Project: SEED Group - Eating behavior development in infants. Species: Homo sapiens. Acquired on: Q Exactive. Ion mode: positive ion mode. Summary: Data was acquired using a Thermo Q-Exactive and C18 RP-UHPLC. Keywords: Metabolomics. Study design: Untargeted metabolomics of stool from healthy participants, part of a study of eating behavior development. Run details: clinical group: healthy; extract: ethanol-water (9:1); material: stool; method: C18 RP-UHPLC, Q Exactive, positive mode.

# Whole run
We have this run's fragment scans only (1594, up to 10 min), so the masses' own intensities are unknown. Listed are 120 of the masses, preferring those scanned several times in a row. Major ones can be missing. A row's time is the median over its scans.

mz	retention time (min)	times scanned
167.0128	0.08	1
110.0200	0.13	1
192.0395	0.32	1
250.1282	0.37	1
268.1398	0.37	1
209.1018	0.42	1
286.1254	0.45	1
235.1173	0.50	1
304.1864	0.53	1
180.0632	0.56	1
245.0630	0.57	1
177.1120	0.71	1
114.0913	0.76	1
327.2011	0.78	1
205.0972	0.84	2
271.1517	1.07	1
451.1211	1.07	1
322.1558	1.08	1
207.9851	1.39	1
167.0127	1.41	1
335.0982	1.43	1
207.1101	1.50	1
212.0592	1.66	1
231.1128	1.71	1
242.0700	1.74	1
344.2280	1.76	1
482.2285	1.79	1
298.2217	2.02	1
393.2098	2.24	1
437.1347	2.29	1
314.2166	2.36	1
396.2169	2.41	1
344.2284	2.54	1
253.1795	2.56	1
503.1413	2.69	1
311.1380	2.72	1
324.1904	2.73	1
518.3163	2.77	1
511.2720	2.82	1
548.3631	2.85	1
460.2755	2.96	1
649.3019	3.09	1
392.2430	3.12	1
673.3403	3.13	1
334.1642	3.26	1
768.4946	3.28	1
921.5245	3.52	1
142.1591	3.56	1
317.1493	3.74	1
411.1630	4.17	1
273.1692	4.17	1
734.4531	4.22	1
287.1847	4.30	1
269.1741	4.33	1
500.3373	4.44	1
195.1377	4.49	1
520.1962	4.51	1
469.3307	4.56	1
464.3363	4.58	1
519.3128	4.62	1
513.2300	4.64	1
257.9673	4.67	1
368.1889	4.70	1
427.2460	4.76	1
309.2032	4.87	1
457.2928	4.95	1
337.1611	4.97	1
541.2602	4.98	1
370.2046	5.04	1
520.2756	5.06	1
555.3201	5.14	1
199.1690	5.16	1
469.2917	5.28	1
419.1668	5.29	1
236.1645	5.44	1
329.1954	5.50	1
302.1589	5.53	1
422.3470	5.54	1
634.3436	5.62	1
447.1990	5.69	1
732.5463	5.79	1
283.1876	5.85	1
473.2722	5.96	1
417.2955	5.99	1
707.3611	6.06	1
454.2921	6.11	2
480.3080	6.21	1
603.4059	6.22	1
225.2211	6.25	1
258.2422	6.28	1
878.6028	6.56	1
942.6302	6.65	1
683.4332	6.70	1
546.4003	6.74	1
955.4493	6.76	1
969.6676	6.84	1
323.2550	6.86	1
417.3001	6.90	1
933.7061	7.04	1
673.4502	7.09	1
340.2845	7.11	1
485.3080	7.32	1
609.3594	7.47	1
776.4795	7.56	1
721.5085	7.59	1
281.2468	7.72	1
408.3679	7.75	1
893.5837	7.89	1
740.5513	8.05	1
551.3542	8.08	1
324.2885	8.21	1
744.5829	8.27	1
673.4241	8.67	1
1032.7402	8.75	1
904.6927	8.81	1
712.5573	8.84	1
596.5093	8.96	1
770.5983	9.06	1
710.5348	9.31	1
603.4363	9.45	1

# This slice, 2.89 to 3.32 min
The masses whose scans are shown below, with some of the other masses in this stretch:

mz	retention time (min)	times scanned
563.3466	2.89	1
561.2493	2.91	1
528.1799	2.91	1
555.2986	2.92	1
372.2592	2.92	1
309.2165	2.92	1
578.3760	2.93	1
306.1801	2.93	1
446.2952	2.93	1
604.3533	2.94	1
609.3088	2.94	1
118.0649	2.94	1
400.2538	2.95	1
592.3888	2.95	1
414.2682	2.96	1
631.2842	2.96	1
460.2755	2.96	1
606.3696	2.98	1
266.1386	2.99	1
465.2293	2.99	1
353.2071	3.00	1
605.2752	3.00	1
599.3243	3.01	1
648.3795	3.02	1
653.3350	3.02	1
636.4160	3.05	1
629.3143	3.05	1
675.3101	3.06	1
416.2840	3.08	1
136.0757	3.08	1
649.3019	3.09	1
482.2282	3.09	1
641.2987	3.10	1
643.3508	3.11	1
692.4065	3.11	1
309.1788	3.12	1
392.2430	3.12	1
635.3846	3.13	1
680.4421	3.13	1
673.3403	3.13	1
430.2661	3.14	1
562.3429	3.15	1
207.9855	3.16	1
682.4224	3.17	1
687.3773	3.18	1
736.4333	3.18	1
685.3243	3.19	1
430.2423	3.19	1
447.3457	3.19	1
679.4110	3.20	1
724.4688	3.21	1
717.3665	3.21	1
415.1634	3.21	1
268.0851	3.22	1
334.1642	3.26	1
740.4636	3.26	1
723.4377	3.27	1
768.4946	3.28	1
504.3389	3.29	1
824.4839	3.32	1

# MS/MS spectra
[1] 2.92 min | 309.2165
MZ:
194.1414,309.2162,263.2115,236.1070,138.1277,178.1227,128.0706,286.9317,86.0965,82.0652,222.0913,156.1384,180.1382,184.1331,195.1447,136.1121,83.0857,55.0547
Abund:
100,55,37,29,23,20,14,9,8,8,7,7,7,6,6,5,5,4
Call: Tentative formulas, best first: C17H29N2O3+ 0.88. The first would be C17H28N2O3 as [M+H]+. Precursor loses CH2O2 to 263.2115. Low-mass fragments fit 156.1384 C9H18NO+, 138.1277 C9H16N+, 128.0706 C6H10NO2+, 86.0965 C5H12N+, 82.0652 C5H8N+.

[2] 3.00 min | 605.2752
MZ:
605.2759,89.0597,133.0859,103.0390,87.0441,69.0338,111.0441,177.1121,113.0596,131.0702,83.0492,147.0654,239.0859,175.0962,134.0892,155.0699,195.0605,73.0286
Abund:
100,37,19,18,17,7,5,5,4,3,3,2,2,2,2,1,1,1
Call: Tentative formulas, best first: C35H41O9+ 0.29; C23H45N2O16+ 0.27. Low-mass fragments fit 111.0441 C6H7O2+, 103.0390 C4H7O3+, 89.0597 C4H9O2+, 87.0441 C4H7O2+, 69.0338 C4H5O+.

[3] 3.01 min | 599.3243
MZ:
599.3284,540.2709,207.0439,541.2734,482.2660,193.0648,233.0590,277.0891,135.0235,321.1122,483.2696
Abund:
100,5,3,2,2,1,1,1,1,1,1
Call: Best ion formula, uncertain: C25H52NaO14+. This ion alone may not settle the call.

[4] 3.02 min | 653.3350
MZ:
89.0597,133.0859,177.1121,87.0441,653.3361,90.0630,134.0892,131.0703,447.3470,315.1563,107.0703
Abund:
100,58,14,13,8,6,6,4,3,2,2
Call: Tentative formulas, best first: C28H54NaO15+ 0.30. Low-mass fragments fit 89.0597 C4H9O2+, 87.0441 C4H7O2+.

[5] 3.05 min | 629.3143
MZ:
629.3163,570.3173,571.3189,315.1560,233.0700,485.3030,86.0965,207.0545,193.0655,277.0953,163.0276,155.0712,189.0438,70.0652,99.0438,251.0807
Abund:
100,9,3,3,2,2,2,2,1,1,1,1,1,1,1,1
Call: Low-mass fragments fit 86.0965 C5H12N+, 70.0652 C4H8N+.

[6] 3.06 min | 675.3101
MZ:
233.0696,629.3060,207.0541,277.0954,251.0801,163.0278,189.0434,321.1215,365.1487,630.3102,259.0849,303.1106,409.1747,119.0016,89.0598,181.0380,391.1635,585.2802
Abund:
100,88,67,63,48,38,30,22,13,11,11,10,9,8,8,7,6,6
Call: Precursor loses CH2O2 to 629.3060. Low-mass fragments fit 89.0598 C4H9O2+.

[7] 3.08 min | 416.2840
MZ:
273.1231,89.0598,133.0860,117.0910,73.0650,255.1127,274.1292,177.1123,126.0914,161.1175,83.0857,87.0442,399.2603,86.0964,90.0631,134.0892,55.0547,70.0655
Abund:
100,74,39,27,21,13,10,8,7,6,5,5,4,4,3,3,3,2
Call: Composition C18H42NO9+; not identified further. Confidence 0.99.

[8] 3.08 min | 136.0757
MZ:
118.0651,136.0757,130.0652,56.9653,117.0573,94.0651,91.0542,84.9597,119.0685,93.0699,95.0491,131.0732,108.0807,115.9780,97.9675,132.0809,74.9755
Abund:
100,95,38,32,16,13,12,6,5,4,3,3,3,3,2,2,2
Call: Best ion formula, uncertain: C8H10NO+. Confidence 0.84.

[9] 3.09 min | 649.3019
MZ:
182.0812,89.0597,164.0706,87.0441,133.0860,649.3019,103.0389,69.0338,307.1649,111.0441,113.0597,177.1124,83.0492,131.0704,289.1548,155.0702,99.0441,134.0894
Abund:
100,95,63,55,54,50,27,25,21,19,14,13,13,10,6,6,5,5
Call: Tentative formulas, best first: C25H49N2O17+ 0.22. Low-mass fragments fit 111.0441 C6H7O2+, 103.0389 C4H7O3+, 89.0597 C4H9O2+, 87.0441 C4H7O2+, 69.0338 C4H5O+.

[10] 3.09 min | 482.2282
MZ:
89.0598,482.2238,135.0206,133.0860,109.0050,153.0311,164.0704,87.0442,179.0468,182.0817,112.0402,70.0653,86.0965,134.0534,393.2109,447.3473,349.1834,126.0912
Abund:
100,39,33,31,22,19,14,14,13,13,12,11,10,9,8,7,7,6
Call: Low-mass fragments fit 89.0598 C4H9O2+, 87.0442 C4H7O2+, 86.0965 C5H12N+, 70.0653 C4H8N+.

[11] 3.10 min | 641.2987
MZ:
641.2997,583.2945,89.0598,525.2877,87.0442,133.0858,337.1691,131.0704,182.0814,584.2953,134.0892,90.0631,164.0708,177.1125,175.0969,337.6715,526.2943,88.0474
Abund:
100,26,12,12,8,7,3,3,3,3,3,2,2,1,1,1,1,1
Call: Ion C26H50NaO16+, likely [M+Na]+ of C26H50O16; structure open. Confidence 0.83.

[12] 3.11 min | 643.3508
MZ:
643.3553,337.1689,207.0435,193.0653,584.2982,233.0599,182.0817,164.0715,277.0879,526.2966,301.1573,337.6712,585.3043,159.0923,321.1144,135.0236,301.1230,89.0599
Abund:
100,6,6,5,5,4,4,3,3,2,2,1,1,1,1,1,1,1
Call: Ion C27H56NaO15+, likely [M+Na]+ of C27H56O15; structure open. This ion alone may not settle the call. Confidence 0.82.

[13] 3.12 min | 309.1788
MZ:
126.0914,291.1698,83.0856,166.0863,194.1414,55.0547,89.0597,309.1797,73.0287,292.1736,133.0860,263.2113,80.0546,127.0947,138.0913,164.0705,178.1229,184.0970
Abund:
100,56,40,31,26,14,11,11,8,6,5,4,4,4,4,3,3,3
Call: Best ion formula, uncertain: C16H25N2O4+. This scan alone may not settle the call. Confidence 0.71.

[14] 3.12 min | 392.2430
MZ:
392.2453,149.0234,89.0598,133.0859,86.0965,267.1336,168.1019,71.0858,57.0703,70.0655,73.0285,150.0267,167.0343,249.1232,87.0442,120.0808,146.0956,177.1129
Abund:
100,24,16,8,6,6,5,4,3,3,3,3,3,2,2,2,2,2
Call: Best ion formula, uncertain: C22H34NO5+. Confidence 0.83.

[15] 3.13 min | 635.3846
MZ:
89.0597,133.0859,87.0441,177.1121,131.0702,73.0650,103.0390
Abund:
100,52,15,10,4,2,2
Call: Likely HO-PEG14-OH, OCCOCCOCCOCCOCCOCCOCCOCCOCCOCCOCCOCCOCCOCCO (C28H58O15, [M+H]+). Confidence 0.83.
Chance of each structure for C28H58O15 [M+H]+: HO-PEG14-OH, OCCOCCOCCOCCOCCOCCOCCOCCOCCOCCOCCOCCOCCOCCO 0.83; not listed 0.17

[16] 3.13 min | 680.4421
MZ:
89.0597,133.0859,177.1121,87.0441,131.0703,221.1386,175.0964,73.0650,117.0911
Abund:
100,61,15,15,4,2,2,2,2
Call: Ion C30H66NO15+, likely [M+NH4]+ of C30H62O15; structure open. Confidence 0.87.
Chance of each structure for C30H62O15 [M+NH4]+: CCOCCOCCOCCOCCOCCOCCOCCOCCOCCOCCOCCOCCOCCOCCO 0.43; OCCOCCOCCOCCOCCOCCOCCCCOCCOCCOCCOCCOCCOCCOCCO 0.17; not listed 0.40

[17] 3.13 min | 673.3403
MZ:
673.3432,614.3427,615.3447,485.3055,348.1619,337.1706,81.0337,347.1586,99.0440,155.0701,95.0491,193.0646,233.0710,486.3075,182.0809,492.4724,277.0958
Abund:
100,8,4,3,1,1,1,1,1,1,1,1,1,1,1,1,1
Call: Comes out with scan 15, and together they fit one molecule, C28H58O15, as [M+H]+ there and [M+K]+ here. So this ion is probably C28H58KO15+.

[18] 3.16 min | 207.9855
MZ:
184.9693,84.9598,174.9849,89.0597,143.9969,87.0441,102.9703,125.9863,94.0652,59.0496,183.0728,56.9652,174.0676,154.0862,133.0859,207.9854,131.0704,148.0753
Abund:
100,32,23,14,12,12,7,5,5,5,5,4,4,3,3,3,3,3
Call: Probably not a sample metabolite as such: calcium adduct ion, CaC6H6N3OS+. Confidence 0.63.

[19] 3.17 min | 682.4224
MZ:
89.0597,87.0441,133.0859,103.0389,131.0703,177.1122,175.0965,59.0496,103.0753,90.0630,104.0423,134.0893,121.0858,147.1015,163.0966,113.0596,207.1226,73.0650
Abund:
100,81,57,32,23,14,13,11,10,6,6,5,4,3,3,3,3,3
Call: Ion C29H64NO16+, likely [M+NH4]+ of C29H60O16; structure open. Confidence 0.76.

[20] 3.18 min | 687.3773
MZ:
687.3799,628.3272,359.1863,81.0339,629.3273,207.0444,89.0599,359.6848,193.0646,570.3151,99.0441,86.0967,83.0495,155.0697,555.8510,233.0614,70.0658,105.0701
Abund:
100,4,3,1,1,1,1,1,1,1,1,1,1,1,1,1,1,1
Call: Appears at about the same time as scan 19, and together they fit one molecule, C29H60O16, as [M+NH4]+ there and [M+Na]+ here. From this scan alone: Low-mass fragments fit 99.0441 C5H7O2+, 89.0599 C4H9O2+, 86.0967 C5H12N+, 83.0495 C5H7O+, 81.0339 C5H5O+.

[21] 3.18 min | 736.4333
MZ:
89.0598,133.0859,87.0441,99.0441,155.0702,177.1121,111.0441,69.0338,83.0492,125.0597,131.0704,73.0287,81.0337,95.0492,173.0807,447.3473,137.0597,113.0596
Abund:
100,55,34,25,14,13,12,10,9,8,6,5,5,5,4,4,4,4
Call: Ion C32H66NO17+, likely [M+NH4]+ of C32H62O17; structure open. Confidence 0.88.
Chance of each structure for C32H62O17 [M+NH4]+: OCCOCCOCCOCCOCCOCCOCCOC1COC2C(OCCOCCOCCOCCOCCOCCO)COC12 (in silico) 0.12; not listed 0.88

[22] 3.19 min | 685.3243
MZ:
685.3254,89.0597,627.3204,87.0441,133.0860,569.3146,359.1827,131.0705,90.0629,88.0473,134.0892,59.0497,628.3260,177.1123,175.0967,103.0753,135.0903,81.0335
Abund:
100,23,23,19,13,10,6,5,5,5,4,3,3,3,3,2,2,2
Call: Best ion formula, uncertain: C28H54NaO17+. Confidence 0.51.

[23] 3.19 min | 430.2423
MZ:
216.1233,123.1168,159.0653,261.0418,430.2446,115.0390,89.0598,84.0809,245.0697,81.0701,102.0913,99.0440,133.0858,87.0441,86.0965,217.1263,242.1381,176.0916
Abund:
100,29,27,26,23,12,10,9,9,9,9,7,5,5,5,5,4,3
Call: Likely COC(=O)CCC(=O)OCCN1C(C)(C)CC(OC(=O)CCC(=O)OC)CC1(C)C (C21H35NO8, [M+H]+). Confidence 0.75.
Chance of each structure for C21H35NO8 [M+H]+: COC(=O)CCC(=O)OCCN1C(C)(C)CC(OC(=O)CCC(=O)OC)CC1(C)C 0.75; not listed 0.25

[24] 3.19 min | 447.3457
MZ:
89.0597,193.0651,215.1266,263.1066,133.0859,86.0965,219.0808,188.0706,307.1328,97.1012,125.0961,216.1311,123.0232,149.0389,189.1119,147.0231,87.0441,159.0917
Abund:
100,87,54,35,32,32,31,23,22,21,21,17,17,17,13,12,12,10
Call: Low-mass fragments fit 125.0961 C8H13O+, 97.1012 C7H13+, 89.0597 C4H9O2+, 87.0441 C4H7O2+, 86.0965 C5H12N+.

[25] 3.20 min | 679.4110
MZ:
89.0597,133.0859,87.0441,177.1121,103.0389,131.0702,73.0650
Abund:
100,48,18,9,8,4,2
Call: Likely HO-PEG15-OH, OCCOCCOCCOCCOCCOCCOCCOCCOCCOCCOCCOCCOCCOCCOCCO (C30H62O16, [M+H]+). Confidence 0.86.
Chance of each structure for C30H62O16 [M+H]+: HO-PEG15-OH, OCCOCCOCCOCCOCCOCCOCCOCCOCCOCCOCCOCCOCCOCCOCCO 0.86; not listed 0.14

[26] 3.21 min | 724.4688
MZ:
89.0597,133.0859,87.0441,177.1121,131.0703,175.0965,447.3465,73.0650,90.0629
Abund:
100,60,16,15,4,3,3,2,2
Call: Best ion formula, uncertain: C32H70NO16+. Confidence 0.59.
Chance of each structure for C32H66O16 [M+NH4]+: OCCOCCOCCOCCOCCOCCOCCOCCCCOCCOCCOCCOCCOCCOCCOCCO (in silico) 0.11; CCOCCOCCOCCOCCOCCOCCOCCOCCOCCOCCOCCOCCOCCOCCOCCO 0.04; not listed 0.85

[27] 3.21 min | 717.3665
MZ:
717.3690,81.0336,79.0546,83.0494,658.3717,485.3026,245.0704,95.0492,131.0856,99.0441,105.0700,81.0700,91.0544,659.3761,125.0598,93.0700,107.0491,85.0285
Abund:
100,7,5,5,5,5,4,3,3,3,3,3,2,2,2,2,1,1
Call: Comes out with scan 25, and the two masses fit one molecule, C30H62O16, as [M+H]+ there and [M+K]+ here. From this scan alone: Low-mass fragments fit 131.0856 C10H11+, 95.0492 C6H7O+, 83.0494 C5H7O+, 81.0336 C5H5O+, 79.0546 C6H7+.

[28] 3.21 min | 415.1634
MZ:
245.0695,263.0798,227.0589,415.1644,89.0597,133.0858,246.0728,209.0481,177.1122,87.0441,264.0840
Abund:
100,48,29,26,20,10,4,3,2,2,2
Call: Tentative formulas, best first: C17H27N4O6S+ 0.11. Low-mass fragments fit 89.0597 C4H9O2+.

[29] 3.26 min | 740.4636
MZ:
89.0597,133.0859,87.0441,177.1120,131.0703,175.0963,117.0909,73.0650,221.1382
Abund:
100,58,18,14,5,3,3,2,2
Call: Likely HO-PEG16-OH, OCCOCCOCCOCCOCCOCCOCCOCCOCCOCCOCCOCCOCCOCCOCCOCCO (C32H66O17, [M+NH4]+). Confidence 0.84.
Chance of each structure for C32H66O17 [M+NH4]+: HO-PEG16-OH, OCCOCCOCCOCCOCCOCCOCCOCCOCCOCCOCCOCCOCCOCCOCCOCCO 0.84; not listed 0.16

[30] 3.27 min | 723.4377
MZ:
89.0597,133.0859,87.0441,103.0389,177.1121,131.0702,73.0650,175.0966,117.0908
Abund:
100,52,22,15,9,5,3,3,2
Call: Elutes with scan 29, and together they fit one molecule, C32H66O17, as [M+NH4]+ there and [M+H]+ here. HO-PEG16-OH, OCCOCCOCCOCCOCCOCCOCCOCCOCCOCCOCCOCCOCCOCCOCCOCCO; C32H66O17, [M+H]+. No standard was run. Confidence 0.95.
Chance of each structure for C32H66O17 [M+H]+: HO-PEG16-OH, OCCOCCOCCOCCOCCOCCOCCOCCOCCOCCOCCOCCOCCOCCOCCOCCO 0.95; not listed 0.05

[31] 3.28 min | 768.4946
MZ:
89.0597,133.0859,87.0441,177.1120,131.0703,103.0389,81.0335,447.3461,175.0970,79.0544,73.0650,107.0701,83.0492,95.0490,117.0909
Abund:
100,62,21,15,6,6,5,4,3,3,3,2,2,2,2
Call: Ion C34H74NO17+, likely [M+NH4]+ of C34H70O17; structure open. Confidence 0.81. Class: Organooxygen compounds.
Chance of each structure for C34H70O17 [M+NH4]+: CCOCCOCCOCCOCCOCCOCCOCCOCCOCCOCCOCCOCCOCCOCCOCCOCCO (in silico) 0.14; not listed 0.86

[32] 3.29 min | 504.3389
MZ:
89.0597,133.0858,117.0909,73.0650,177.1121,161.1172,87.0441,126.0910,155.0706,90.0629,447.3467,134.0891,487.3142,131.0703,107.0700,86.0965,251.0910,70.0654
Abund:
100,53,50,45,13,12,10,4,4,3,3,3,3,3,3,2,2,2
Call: Tentatively CCOCCOCCOCCOCCOCCOCCOCCOCCOCCOCCO (C22H46O11, [M+NH4]+). Confidence 0.60. Class: Organooxygen compounds.
Chance of each structure for C22H46O11 [M+NH4]+: CCOCCOCCOCCOCCOCCOCCOCCOCCOCCOCCO 0.60; not listed 0.40

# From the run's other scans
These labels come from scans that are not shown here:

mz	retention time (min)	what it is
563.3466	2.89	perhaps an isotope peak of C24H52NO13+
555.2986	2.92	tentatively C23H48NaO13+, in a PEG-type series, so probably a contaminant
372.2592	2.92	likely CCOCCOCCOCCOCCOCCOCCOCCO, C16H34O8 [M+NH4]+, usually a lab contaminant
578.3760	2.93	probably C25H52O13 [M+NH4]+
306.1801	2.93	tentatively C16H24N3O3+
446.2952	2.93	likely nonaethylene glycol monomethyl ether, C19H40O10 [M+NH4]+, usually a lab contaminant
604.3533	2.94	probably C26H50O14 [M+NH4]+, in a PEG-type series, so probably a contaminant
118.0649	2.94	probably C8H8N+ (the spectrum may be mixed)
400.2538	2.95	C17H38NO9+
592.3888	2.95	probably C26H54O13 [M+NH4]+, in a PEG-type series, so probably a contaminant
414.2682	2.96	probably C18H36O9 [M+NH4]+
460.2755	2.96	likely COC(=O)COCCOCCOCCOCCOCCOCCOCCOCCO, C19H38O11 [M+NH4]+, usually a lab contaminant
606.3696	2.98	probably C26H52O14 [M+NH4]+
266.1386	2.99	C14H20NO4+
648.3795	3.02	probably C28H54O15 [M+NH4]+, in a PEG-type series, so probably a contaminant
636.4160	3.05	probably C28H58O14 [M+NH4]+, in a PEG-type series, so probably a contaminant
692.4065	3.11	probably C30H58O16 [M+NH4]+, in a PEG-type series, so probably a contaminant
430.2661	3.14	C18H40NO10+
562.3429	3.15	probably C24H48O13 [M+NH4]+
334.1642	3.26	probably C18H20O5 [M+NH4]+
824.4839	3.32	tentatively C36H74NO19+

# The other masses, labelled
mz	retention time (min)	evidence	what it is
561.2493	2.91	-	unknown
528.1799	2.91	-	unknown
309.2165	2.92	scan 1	unknown
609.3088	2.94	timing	probably [M+Na]+ of the molecule that gives 604.3533 (C26H50O14), in a PEG-type series, so probably a contaminant
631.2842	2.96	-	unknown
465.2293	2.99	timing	probably [M+Na]+ of the molecule that gives 460.2755 (likely COC(=O)COCCOCCOCCOCCOCCOCCOCCOCCO), usually a lab contaminant
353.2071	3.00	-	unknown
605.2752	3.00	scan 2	unknown
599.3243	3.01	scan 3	tentatively C25H52NaO14+, in a PEG-type series, so probably a contaminant
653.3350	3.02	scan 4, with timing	probably [M+Na]+ of the molecule that gives 648.3795 (C28H54O15), in a PEG-type series, so probably a contaminant
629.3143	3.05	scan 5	unknown
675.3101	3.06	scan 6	unknown
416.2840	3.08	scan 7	C18H42NO9+
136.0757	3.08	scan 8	tentatively C8H10NO+
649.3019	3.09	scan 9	unknown
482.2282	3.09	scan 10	unknown
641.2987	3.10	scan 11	probably C26H50O16 [M+Na]+
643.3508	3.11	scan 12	probably C27H56O15 [M+Na]+, in a PEG-type series, so probably a contaminant
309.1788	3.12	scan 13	tentatively C16H25N2O4+
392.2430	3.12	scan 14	tentatively C22H34NO5+
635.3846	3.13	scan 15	likely HO-PEG14-OH, C28H58O15 [M+H]+, usually a lab contaminant
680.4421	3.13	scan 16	probably C30H62O15 [M+NH4]+, in a PEG-type series, so probably a contaminant
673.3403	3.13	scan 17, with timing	probably [M+K]+ of the molecule that gives 635.3846 (likely HO-PEG14-OH), usually a lab contaminant
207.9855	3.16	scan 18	probably a calcium adduct ion
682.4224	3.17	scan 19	probably C29H60O16 [M+NH4]+
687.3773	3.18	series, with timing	probably [M+Na]+ of the molecule that gives 682.4224 (C29H60O16)
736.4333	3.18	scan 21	probably C32H62O17 [M+NH4]+, in a PEG-type series, so probably a contaminant
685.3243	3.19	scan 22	tentatively C28H54NaO17+
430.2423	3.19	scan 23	likely COC(=O)CCC(=O)OCCN1C(C)(C)CC(OC(=O)CCC(=O)OC)CC1(C)C, C21H35NO8 [M+H]+, usually a lab contaminant
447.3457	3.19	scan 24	unknown
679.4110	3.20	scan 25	likely HO-PEG15-OH, C30H62O16 [M+H]+, usually a lab contaminant
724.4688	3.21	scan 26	tentatively C32H70NO16+, in a PEG-type series, so probably a contaminant
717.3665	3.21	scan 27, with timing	probably [M+K]+ of the molecule that gives 679.4110 (likely HO-PEG15-OH), usually a lab contaminant
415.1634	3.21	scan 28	unknown
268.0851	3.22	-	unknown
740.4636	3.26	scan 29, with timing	probably [M+NH4]+ of the molecule that gives 723.4377 (HO-PEG16-OH), usually a lab contaminant
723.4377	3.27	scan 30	HO-PEG16-OH, C32H66O17 [M+H]+, usually a lab contaminant
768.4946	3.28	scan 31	probably C34H70O17 [M+NH4]+, in a PEG-type series, so probably a contaminant
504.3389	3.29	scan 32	tentatively CCOCCOCCOCCOCCOCCOCCOCCOCCOCCOCCO, C22H46O11 [M+NH4]+, usually a lab contaminant

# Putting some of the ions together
- At 2.94 min, 2 masses probably come from one molecule, C26H50O14, in a PEG-type series, so probably a contaminant: 604.3533 [M+NH4]+ and 609.3088 [M+Na]+.
- At 2.96 min, 2 masses probably come from one molecule, likely COC(=O)COCCOCCOCCOCCOCCOCCOCCOCCO (C19H38O11), usually a lab contaminant: 460.2755 [M+NH4]+ and 465.2293 [M+Na]+.
- At 3.02 min, 2 masses probably come from one molecule, C28H54O15, in a PEG-type series, so probably a contaminant: 648.3795 [M+NH4]+ and 653.3350 [M+Na]+.
- At 3.13 min, 2 masses probably come from one molecule, likely HO-PEG14-OH (C28H58O15), usually a lab contaminant: 635.3846 [M+H]+ and 673.3403 [M+K]+.
- At 3.17 min, 2 masses probably come from one molecule, C29H60O16: 682.4224 [M+NH4]+ and 687.3773 [M+Na]+.
- At 3.20 min, 2 masses probably come from one molecule, likely HO-PEG15-OH (C30H62O16), usually a lab contaminant: 679.4110 [M+H]+ and 717.3665 [M+K]+.
- At 3.27 min, 2 masses probably come from one molecule, HO-PEG16-OH (C32H66O17), usually a lab contaminant: 723.4377 [M+H]+ and 740.4636 [M+NH4]+.